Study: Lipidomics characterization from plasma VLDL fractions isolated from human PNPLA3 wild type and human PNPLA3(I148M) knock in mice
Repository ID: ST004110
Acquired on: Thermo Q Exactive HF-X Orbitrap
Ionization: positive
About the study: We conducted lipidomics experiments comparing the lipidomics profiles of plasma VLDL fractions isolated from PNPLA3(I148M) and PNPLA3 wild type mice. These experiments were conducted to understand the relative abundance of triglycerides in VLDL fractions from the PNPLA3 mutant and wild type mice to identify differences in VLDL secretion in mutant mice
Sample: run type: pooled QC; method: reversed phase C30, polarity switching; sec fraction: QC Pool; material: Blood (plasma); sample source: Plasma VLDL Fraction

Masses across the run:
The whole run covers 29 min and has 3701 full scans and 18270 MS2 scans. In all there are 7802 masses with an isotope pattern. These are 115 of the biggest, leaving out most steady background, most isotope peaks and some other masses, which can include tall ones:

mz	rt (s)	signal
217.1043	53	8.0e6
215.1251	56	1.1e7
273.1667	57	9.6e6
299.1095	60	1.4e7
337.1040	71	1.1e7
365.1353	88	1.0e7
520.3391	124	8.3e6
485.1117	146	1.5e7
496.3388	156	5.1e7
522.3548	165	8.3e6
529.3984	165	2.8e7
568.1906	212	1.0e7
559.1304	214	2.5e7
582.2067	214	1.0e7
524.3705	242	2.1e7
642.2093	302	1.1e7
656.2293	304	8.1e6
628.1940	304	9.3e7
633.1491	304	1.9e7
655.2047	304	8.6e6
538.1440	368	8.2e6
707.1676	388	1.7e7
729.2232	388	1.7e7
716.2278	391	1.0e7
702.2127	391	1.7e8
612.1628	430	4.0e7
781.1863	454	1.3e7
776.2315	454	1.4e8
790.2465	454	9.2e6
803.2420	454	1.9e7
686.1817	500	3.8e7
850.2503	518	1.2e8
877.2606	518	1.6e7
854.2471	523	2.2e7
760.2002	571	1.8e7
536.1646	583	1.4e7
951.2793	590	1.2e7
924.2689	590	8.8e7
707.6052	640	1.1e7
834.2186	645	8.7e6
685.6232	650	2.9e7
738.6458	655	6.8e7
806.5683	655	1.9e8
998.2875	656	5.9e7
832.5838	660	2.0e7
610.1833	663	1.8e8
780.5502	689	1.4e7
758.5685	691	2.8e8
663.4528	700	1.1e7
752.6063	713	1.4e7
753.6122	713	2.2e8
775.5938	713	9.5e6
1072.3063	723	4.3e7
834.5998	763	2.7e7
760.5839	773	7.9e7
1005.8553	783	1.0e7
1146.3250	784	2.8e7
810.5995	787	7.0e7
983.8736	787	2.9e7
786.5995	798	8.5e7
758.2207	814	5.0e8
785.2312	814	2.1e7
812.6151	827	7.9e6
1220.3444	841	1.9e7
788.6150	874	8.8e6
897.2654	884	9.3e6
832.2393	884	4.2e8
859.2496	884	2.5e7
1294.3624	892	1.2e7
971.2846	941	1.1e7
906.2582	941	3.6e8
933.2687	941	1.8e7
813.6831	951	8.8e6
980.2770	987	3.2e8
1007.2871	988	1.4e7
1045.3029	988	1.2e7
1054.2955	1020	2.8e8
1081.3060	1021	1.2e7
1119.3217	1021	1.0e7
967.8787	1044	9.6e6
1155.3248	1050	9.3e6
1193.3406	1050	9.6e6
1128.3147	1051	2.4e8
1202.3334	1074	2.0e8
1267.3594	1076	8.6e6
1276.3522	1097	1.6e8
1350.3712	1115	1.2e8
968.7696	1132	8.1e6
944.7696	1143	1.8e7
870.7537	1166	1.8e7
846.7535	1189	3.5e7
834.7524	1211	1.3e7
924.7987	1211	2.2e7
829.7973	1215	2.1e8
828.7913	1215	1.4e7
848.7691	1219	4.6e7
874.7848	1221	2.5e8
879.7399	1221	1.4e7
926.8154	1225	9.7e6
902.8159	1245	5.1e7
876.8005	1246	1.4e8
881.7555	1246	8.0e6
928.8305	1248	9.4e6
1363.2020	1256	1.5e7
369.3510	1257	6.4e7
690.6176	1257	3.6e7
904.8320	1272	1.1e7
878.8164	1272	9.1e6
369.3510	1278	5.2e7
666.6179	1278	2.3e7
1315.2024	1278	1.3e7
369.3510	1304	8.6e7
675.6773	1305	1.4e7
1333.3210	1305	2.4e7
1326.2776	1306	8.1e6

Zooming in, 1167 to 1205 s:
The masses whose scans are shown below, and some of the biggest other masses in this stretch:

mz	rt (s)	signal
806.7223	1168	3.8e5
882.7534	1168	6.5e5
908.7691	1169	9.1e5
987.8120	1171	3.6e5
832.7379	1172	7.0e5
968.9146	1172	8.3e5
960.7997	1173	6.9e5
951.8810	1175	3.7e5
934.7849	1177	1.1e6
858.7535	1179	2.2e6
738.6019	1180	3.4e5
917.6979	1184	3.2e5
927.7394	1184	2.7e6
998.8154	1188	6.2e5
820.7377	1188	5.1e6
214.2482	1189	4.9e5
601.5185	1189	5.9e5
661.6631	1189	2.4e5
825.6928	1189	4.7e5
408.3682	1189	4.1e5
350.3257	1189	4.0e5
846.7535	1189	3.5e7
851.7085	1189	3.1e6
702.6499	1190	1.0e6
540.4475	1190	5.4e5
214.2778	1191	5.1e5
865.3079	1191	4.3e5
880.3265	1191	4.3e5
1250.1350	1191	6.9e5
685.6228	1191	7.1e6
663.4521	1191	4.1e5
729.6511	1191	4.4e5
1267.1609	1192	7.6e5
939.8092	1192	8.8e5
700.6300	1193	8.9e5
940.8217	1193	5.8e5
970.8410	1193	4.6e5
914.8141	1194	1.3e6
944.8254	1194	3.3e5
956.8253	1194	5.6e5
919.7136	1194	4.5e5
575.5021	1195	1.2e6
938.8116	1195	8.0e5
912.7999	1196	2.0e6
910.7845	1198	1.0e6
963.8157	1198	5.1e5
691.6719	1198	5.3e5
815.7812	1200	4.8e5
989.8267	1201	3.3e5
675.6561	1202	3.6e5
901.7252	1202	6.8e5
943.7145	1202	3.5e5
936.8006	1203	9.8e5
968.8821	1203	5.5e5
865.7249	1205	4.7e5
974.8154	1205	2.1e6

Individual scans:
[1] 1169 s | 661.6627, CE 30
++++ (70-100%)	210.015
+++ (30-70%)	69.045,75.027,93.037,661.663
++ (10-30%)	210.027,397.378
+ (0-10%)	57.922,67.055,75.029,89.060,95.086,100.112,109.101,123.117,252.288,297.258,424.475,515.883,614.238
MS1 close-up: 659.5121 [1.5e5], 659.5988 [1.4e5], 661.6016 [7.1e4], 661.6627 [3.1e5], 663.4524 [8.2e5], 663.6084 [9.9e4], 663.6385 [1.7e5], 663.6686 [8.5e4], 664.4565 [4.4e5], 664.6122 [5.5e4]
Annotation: By mass alone: 100.112 C6H14N+, 95.086 C7H11+, 89.060 C4H9O2+, 69.045 C3H5N2+, 67.055 C5H7+. No formula scored well. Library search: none.

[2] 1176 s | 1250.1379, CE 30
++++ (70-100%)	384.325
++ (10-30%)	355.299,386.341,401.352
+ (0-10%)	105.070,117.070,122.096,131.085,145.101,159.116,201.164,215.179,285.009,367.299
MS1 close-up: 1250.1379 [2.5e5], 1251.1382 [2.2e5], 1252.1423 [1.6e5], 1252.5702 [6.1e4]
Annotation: By mass alone: 131.085 C10H11+, 117.070 C9H9+, 105.070 C8H9+. No formula scored well. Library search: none.

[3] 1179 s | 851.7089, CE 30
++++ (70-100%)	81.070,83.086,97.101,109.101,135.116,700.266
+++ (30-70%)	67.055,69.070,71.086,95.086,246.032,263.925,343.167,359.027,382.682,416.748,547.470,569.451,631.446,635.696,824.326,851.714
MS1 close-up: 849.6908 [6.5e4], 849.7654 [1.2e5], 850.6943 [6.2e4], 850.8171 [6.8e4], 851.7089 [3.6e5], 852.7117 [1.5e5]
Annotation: C53H96NaO6+; most likely C53H96O6 as [M+Na]+. No structure assigned. This scan alone may not settle the call.

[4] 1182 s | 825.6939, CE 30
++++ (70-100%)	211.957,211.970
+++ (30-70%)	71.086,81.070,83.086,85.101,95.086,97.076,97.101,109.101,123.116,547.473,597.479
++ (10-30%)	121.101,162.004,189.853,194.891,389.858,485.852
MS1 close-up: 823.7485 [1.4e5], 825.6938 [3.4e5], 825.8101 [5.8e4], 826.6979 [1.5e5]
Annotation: Tentative composition C51H94NaO6+. This ion alone may not settle the call.

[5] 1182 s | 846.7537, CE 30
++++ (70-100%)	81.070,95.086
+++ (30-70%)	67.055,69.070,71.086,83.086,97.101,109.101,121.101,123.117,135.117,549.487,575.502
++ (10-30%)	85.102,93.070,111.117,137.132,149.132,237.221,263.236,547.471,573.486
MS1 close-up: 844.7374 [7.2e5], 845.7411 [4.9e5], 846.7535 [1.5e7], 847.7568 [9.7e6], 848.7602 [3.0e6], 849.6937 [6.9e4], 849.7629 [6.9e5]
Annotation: Appears at about the same time as scan 3, and the two masses fit one molecule, C53H96O6, as [M+Na]+ there and [M+NH4]+ here. Assigned product ions: 575.502 C37H67O4+, 109.101 C8H13+, 95.086 C7H11+, 83.086 C6H11+, 81.070 C6H9+, 67.055 C5H7+. triacylglycerol; TG 50:3; C53H96O6; [M+NH4]+.

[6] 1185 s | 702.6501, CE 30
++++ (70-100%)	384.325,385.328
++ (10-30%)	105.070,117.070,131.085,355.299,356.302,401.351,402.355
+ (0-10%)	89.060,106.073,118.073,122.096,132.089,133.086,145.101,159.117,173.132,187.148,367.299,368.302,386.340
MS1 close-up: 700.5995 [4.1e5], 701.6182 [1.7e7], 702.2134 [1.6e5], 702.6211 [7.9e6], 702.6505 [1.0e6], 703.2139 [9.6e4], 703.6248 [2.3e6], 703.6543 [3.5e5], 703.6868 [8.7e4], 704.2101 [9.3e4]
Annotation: By mass alone: 145.101 C11H13+, 131.085 C10H11+, 117.070 C9H9+, 105.070 C8H9+, 89.060 C4H9O2+. No formula scored well. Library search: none. The spectrum may be mixed.

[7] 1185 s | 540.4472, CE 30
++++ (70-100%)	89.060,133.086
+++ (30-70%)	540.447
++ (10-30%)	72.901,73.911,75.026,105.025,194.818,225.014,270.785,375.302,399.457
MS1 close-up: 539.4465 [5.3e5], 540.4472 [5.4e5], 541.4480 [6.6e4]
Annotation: [M+NH4]+ of C28H58O8; a weak lead is CCCCCCCCCCCCCCOCCOCCOCCOCCOCCOCCOCCO or something close to it. Class: Organooxygen compounds. This scan alone may not settle the call.

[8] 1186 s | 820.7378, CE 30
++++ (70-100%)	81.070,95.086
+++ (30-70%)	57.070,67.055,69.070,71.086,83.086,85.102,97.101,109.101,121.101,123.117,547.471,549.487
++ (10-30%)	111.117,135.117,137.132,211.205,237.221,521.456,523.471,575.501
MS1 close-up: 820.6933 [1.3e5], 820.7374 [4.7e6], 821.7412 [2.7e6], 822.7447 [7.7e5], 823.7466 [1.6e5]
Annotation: triacylglycerol; TG 48:2; C51H94O6; [M+NH4]+.

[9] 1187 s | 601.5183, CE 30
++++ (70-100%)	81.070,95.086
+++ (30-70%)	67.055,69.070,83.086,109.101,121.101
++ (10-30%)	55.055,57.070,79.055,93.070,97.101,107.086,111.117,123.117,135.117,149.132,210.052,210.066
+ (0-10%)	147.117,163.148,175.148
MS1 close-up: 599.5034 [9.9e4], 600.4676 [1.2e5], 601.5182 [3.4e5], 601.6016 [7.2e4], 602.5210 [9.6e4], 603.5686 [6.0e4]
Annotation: C39H69O4+; most likely C39H70O5 as [M+H-H2O]+. No structure assigned.

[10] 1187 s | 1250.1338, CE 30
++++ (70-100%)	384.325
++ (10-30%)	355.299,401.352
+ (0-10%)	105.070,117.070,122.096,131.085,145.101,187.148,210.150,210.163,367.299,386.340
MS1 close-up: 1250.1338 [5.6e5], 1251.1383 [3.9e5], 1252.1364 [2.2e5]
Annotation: By mass alone: 131.085 C10H11+, 117.070 C9H9+, 105.070 C8H9+. No formula scored well. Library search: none.

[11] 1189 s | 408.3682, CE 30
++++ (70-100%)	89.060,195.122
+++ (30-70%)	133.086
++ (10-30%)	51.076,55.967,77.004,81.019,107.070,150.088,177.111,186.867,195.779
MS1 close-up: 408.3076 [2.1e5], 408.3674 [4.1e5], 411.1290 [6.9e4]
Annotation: C22H50NO5+; most likely C22H46O5 as [M+NH4]+. No structure assigned. Class: Organooxygen compounds.
Ranked candidates for C22H46O5 [M+NH4]+:
2-[2-[2-(2-tetradecoxyethoxy)ethoxy]ethoxy]ethanol, CCCCCCCCCCCCCCOCCOCCOCCOCCO 15%
CCCCCCCCCCCCC(C)OCCOCCOCCOCCO (in silico) 3%
something else 82%

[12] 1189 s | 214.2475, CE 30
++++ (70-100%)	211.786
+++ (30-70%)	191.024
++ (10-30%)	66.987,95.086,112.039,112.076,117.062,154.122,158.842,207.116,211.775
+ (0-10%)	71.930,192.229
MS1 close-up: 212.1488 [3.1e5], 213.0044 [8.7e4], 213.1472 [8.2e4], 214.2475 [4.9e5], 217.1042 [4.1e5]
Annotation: No formula scored well. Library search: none.

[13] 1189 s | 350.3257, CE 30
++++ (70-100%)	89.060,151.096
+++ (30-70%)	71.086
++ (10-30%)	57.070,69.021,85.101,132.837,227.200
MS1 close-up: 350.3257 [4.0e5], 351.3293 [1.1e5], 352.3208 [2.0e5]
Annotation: Fragment formulas: 151.096 C6H15O4+, 85.101 C6H13+, 71.086 C5H11+, 57.070 C4H9+. [M+NH4]+ of C19H40O4; a weak lead is 2-[2-(2-tridecoxyethoxy)ethoxy]ethanol, CCCCCCCCCCCCCOCCOCCOCCO or something close to it. Class: Organooxygen compounds.
Ranked candidates for C19H40O4 [M+NH4]+:
2-[2-(2-tridecoxyethoxy)ethoxy]ethanol, CCCCCCCCCCCCCOCCOCCOCCO 34%
2-[2-[2-(11-methyldodecoxy)ethoxy]ethoxy]ethanol, CC(C)CCCCCCCCCCOCCOCCOCCO 7%
something else 59%

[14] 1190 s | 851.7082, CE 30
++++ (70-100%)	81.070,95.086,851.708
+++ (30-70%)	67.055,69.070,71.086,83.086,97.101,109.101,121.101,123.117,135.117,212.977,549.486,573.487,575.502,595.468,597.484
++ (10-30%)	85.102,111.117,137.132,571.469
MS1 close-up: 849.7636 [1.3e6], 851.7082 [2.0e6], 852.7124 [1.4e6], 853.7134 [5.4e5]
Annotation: Comes out with scan 5, and the two masses fit one molecule, C53H96O6, as [M+NH4]+ there and [M+Na]+ here. The ion is then C53H96NaO6+.

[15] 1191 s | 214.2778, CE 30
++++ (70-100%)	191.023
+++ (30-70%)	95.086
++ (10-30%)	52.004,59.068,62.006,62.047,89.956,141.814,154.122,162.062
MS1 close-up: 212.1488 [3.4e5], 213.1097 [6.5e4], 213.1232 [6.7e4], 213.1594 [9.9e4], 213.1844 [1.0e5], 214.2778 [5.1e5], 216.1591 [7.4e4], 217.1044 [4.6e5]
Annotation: No formula scored well. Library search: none.

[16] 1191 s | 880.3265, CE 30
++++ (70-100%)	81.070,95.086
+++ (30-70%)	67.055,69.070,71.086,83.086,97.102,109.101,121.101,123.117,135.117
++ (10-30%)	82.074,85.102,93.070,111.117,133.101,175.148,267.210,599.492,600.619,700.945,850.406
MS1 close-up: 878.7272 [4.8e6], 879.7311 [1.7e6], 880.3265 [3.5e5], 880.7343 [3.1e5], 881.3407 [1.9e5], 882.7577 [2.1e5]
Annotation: By mass alone: 109.101 C8H13+, 97.102 C7H13+, 95.086 C7H11+, 83.086 C6H11+, 81.070 C6H9+. No formula scored well. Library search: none.

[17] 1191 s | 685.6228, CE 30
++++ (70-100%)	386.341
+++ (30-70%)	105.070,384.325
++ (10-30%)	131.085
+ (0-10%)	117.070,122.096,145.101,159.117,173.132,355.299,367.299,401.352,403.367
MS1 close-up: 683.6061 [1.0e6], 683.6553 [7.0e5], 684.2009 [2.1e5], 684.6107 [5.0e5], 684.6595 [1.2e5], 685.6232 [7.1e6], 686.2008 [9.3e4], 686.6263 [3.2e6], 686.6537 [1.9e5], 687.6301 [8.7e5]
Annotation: Assigned ions: 131.085 C10H11+, 122.096 C8H12N+, 117.070 C9H9+, 105.070 C8H9+. Tentative composition C44H81N2O3+.

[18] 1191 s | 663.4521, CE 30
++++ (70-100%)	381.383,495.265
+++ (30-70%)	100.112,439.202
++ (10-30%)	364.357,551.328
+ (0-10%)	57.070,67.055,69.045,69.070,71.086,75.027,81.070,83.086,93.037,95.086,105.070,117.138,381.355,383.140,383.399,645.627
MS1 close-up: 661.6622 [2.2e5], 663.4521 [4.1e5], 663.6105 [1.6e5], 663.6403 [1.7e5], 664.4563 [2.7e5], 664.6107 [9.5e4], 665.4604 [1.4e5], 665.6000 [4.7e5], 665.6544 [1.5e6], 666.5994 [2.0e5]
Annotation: C42H64O4P+; most likely C42H63O4P as [M+H]+. No structure assigned.

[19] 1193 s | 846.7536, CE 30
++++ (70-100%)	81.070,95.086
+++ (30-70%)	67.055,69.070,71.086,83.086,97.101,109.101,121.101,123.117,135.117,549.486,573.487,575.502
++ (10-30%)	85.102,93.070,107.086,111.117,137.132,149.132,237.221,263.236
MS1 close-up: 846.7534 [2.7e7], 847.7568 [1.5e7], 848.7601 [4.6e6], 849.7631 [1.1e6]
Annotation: This mass peaks at the same time as that of scan 3, and together they fit one molecule, C53H96O6, as [M+Na]+ there and [M+NH4]+ here. Assigned product ions: 95.086 C7H11+, 81.070 C6H9+. Lipid: TG 50:3 (C53H96O6, [M+NH4]+). Only the total of carbons and double bonds is known.

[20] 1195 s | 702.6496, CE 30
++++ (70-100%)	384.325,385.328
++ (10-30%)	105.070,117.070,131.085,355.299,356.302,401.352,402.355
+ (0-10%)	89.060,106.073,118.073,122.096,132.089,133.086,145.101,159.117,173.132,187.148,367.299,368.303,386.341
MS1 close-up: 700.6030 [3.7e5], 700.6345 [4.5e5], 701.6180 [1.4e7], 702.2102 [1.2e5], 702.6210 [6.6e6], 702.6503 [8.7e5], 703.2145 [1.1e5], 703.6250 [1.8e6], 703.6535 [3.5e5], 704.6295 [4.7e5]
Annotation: By mass alone: 145.101 C11H13+, 131.085 C10H11+, 117.070 C9H9+, 105.070 C8H9+, 89.060 C4H9O2+. No formula scored well. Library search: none. The spectrum may be mixed.

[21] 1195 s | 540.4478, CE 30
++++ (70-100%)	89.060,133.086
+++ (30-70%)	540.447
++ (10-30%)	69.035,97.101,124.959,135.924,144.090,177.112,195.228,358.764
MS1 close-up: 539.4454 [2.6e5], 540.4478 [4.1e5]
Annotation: [M+NH4]+ of C28H58O8; a weak lead is CCCCCCCCCCCCCCOCCOCCOCCOCCOCCOCCOCCO or something close to it. Class: Organooxygen compounds.
Ranked candidates for C28H58O8 [M+NH4]+:
CCCCCCCCCCCCCCOCCOCCOCCOCCOCCOCCOCCO 34%
something else 66%

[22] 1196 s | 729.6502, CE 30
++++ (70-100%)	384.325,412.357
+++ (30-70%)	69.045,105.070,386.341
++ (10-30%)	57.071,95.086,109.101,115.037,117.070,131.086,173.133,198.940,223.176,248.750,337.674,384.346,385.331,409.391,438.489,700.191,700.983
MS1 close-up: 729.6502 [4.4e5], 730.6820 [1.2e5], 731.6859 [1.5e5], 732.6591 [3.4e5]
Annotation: By mass alone: 131.086 C10H11+, 117.070 C9H9+, 105.070 C8H9+, 95.086 C7H11+, 69.045 C3H5N2+. Tentative formulas, best first: C46H85N2O4+ 0.32. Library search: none.

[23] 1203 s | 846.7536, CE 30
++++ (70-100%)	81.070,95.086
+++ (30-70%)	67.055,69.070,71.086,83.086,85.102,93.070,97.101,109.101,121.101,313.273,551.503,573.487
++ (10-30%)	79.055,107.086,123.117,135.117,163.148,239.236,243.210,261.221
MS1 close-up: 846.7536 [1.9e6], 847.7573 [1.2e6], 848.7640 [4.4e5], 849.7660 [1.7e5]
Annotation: This mass peaks at the same time as that of scan 3, and together they fit one molecule, C53H96O6, as [M+Na]+ there and [M+NH4]+ here. Fragments: 109.101 C8H13+, 95.086 C7H11+, 85.102 C6H13+, 83.086 C6H11+, 81.070 C6H9+, 71.086 C5H11+. triacylglycerol; TG 50:3; C53H96O6; [M+NH4]+. Sum composition; the individual chains are not resolved.

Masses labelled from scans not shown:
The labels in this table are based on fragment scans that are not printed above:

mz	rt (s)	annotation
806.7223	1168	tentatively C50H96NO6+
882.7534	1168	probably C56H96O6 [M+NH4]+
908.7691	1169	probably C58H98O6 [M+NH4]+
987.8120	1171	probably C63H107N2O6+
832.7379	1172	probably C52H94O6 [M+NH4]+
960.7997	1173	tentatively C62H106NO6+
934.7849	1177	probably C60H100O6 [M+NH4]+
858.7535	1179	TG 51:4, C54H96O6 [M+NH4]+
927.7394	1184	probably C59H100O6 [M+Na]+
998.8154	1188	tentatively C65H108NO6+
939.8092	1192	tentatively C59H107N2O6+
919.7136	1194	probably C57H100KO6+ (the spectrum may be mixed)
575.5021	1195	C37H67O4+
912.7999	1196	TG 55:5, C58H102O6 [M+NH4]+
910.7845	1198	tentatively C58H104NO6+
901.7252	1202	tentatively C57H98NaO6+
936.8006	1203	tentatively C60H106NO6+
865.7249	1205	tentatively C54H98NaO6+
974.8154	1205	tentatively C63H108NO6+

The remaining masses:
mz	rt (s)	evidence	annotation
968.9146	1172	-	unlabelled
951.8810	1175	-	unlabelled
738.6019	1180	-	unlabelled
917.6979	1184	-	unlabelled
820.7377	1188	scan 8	TG 48:2, C51H94O6 [M+NH4]+
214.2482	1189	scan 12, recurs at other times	unlabelled (perhaps background, or a peak's tail)
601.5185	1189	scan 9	probably C39H70O5 [M+H-H2O]+
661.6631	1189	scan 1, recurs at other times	unlabelled (perhaps background, or a peak's tail)
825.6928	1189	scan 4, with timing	probably [M+Na]+ of the molecule that gives 820.7377 (TG 48:2)
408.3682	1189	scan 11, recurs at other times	probably C22H46O5 [M+NH4]+ (perhaps background, or a peak's tail)
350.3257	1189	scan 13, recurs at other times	tentatively 2-[2-(2-tridecoxyethoxy)ethoxy]ethanol or an isomer, C19H40O4 [M+NH4]+, usually a lab contaminant (perhaps background, or a peak's tail)
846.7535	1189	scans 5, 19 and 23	TG 50:3, C53H96O6 [M+NH4]+
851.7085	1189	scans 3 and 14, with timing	probably [M+Na]+ of the molecule that gives 846.7535 (TG 50:3)
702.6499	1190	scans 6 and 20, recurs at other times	unlabelled (perhaps background, or a peak's tail)
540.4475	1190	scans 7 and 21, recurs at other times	tentatively CCCCCCCCCCCCCCOCCOCCOCCOCCOCCOCCOCCO or an isomer, C28H58O8 [M+NH4]+, usually a lab contaminant (perhaps background, or a peak's tail)
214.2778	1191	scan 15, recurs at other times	unlabelled (perhaps background, or a peak's tail)
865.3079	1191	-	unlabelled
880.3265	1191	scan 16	unlabelled
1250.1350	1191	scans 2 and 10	unlabelled
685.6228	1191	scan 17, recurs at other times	tentatively C44H81N2O3+ (perhaps background, or a peak's tail)
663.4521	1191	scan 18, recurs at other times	probably C42H63O4P [M+H]+ (perhaps background, or a peak's tail)
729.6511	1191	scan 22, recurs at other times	unlabelled (perhaps background, or a peak's tail)
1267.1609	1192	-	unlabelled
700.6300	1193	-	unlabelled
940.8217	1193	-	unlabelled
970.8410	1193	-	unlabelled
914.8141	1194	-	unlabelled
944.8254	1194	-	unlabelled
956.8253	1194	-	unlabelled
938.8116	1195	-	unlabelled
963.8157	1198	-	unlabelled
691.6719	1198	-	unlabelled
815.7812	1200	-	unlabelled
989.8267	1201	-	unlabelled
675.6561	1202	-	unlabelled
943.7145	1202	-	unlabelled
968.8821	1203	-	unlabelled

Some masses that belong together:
- At 1188 s, 2 masses probably come from one molecule, TG 48:2 (C51H94O6): 820.7377 [M+NH4]+ and 825.6928 [M+Na]+.
- At 1189 s, 2 masses probably come from one molecule, TG 50:3 (C53H96O6): 846.7535 [M+NH4]+ and 851.7085 [M+Na]+.